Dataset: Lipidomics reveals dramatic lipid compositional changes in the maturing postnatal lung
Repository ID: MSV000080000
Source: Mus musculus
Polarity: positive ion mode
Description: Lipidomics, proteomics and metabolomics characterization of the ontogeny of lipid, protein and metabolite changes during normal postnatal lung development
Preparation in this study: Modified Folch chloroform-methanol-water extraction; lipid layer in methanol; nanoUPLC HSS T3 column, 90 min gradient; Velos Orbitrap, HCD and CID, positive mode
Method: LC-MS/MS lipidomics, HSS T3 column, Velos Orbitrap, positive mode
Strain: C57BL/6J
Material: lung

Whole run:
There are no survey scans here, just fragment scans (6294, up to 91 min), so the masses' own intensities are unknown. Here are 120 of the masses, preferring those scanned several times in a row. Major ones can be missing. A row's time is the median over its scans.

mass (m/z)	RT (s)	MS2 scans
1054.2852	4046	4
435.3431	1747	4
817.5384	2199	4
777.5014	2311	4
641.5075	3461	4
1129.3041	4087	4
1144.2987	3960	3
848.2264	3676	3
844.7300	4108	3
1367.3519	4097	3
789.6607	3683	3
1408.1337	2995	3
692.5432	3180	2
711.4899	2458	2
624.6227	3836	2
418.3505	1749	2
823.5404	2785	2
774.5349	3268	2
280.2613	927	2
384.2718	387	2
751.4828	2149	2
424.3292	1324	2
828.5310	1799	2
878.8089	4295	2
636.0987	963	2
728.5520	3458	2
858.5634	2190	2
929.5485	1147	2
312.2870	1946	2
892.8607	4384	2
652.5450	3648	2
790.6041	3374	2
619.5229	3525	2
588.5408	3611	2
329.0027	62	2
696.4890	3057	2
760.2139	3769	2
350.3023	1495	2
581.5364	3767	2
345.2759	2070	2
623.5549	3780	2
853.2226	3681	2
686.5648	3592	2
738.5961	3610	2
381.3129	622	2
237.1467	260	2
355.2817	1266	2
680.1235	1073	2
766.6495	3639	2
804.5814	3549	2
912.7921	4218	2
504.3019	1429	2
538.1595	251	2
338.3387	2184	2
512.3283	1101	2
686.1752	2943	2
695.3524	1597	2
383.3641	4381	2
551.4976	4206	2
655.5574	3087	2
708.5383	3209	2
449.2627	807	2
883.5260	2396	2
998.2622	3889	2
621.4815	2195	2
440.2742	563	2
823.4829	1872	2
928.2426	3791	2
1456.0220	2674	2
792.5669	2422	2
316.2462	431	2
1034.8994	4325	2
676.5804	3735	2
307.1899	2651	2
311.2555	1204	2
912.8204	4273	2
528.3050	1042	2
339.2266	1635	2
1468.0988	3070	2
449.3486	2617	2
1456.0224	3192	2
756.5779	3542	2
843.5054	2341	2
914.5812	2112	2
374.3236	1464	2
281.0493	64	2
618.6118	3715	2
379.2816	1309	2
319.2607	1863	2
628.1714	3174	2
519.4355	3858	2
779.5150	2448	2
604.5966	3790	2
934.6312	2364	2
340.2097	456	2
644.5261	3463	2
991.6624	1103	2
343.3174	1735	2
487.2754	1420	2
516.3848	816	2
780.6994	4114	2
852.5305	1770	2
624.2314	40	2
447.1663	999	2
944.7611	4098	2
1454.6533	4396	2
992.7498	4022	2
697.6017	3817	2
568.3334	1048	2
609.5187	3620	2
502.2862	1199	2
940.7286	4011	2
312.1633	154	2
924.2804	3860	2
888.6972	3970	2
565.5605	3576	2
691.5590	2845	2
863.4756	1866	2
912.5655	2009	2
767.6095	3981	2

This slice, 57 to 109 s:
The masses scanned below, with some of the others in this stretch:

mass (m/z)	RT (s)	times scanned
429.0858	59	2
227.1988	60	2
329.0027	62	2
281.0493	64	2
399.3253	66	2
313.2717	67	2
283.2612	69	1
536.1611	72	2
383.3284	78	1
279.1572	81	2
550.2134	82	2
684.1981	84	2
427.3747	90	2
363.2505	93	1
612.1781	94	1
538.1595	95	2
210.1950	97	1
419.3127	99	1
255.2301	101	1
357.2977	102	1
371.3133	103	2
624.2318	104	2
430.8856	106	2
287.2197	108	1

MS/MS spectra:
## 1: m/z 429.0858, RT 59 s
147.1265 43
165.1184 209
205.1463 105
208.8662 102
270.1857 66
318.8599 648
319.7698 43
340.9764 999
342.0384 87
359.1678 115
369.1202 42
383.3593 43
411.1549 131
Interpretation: Likely siloxane background ion. A better scan would help confirm this.

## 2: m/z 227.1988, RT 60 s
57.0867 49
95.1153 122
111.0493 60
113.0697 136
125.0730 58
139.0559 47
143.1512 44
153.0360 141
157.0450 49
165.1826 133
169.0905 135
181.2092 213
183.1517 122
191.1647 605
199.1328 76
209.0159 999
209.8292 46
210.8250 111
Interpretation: The ion is C14H27O2+. A better scan would help confirm this. Some main peaks are unassigned, so the spectrum may be mixed.

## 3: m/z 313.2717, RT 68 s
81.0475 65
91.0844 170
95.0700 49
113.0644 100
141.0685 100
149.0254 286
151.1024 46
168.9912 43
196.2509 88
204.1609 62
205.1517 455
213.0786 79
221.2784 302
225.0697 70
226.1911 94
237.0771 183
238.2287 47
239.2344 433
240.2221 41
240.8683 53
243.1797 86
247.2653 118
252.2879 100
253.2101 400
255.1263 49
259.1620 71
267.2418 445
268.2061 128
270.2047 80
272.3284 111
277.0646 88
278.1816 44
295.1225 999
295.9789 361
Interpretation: Tentative composition C19H37O3+. A better scan would help confirm this. Some main peaks are unassigned, so the spectrum may be mixed.

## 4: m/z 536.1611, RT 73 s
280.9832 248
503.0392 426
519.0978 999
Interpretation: Likely siloxane background ion. A better scan would help confirm this.

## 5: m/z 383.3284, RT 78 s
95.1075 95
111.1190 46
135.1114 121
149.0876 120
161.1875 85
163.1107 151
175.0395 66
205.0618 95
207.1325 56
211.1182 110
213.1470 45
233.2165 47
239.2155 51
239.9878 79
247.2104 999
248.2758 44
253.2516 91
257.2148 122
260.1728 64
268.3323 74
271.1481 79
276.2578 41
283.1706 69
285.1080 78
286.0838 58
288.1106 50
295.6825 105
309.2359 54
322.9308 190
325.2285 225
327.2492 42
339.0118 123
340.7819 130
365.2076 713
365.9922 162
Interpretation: Fragments with one fitting formula: 163.1107 C11H15O+, 135.1114 C5H15N2O2+.

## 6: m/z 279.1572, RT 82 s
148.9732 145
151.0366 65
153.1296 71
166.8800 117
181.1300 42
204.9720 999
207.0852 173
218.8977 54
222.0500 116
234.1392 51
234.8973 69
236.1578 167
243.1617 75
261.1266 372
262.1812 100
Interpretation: Tentative composition C16H23O4+. A better scan would help confirm this. Some main peaks are unassigned, so the spectrum may be mixed.

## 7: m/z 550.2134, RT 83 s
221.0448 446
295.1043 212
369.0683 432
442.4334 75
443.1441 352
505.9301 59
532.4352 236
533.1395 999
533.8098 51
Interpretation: Likely siloxane background ion. A better scan would help confirm this.

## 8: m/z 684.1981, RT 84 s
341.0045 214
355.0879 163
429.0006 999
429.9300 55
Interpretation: Likely siloxane background ion. A better scan would help confirm this.

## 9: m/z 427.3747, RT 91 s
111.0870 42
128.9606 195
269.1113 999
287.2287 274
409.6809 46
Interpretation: The ion is C26H51O4+. A better scan would help confirm this. Some main peaks are unassigned, so the spectrum may be mixed.

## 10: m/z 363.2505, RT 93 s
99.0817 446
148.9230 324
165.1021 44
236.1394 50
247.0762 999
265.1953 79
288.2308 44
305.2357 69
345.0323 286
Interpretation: Tentative composition C22H35O4+. A better scan would help confirm this. Some main peaks are unassigned, so the spectrum may be mixed.

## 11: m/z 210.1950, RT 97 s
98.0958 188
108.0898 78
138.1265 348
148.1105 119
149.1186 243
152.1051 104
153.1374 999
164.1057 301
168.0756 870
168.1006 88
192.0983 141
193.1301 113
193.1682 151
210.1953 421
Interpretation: Tentative composition C12H24N3+.
Peaks:
  m/z 210.1953 precursor
  m/z 193.1682 C12H21N2+ loss of NH3
  m/z 153.1374 C9H17N2+ loss of C3H7N
  m/z 149.1186 C10H15N+•
  m/z 138.1265 C9H16N+ loss of C3H8N2
  m/z 98.0958 C6H12N+

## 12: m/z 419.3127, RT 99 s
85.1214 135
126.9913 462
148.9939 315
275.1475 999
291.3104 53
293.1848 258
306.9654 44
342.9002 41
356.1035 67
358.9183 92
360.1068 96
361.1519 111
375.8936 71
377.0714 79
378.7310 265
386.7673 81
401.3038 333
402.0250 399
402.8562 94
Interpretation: Tentative composition C26H43O4+. A better scan would help confirm this. Some main peaks are unassigned, so the spectrum may be mixed.

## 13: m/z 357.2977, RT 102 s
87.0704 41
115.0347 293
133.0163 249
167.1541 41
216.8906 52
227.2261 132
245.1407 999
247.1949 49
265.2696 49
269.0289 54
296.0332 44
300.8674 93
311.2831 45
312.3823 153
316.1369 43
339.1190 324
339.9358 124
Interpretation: Tentative composition C21H41O4+. A better scan would help confirm this. Some main peaks are unassigned, so the spectrum may be mixed.

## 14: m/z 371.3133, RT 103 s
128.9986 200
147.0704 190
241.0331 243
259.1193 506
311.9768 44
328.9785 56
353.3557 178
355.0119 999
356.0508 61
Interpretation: The ion is C22H43O4+. A better scan would help confirm this. Some main peaks are unassigned, so the spectrum may be mixed.

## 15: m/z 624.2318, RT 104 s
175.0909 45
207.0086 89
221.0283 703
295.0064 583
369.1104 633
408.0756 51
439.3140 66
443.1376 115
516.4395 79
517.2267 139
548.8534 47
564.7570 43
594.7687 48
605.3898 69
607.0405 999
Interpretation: Likely siloxane background ion. A better scan would help confirm this.

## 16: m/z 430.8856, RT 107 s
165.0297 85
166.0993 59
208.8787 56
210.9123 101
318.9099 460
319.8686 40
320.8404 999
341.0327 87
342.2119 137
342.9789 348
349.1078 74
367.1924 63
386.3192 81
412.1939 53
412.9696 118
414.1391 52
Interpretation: Likely inorganic or metal-containing ion. A better scan would help confirm this.

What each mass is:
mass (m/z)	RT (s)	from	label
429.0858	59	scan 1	probably a siloxane background ion
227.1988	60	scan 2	probably C14H27O2+ (the spectrum may be mixed)
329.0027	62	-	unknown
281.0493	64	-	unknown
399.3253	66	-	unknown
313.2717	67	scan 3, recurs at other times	tentatively C19H37O3+ (the spectrum may be mixed) (perhaps background, or a peak's tail)
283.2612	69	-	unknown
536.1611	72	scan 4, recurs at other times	probably a siloxane background ion (perhaps background, or a peak's tail)
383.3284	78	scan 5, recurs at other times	unknown (perhaps background, or a peak's tail)
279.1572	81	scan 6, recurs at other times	tentatively C16H23O4+ (the spectrum may be mixed) (perhaps background, or a peak's tail)
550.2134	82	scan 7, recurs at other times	probably a siloxane background ion (perhaps background, or a peak's tail)
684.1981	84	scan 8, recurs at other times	probably a siloxane background ion (perhaps background, or a peak's tail)
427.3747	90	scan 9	probably C26H51O4+ (the spectrum may be mixed)
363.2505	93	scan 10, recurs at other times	tentatively C22H35O4+ (the spectrum may be mixed) (perhaps background, or a peak's tail)
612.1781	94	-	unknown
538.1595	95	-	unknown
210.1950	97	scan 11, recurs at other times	tentatively C12H24N3+ (perhaps background, or a peak's tail)
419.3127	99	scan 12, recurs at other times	tentatively C26H43O4+ (the spectrum may be mixed) (perhaps background, or a peak's tail)
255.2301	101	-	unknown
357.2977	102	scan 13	tentatively C21H41O4+ (the spectrum may be mixed)
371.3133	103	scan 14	probably C22H43O4+ (the spectrum may be mixed)
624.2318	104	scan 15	probably a siloxane background ion
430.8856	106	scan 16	probably an inorganic or metal-containing ion
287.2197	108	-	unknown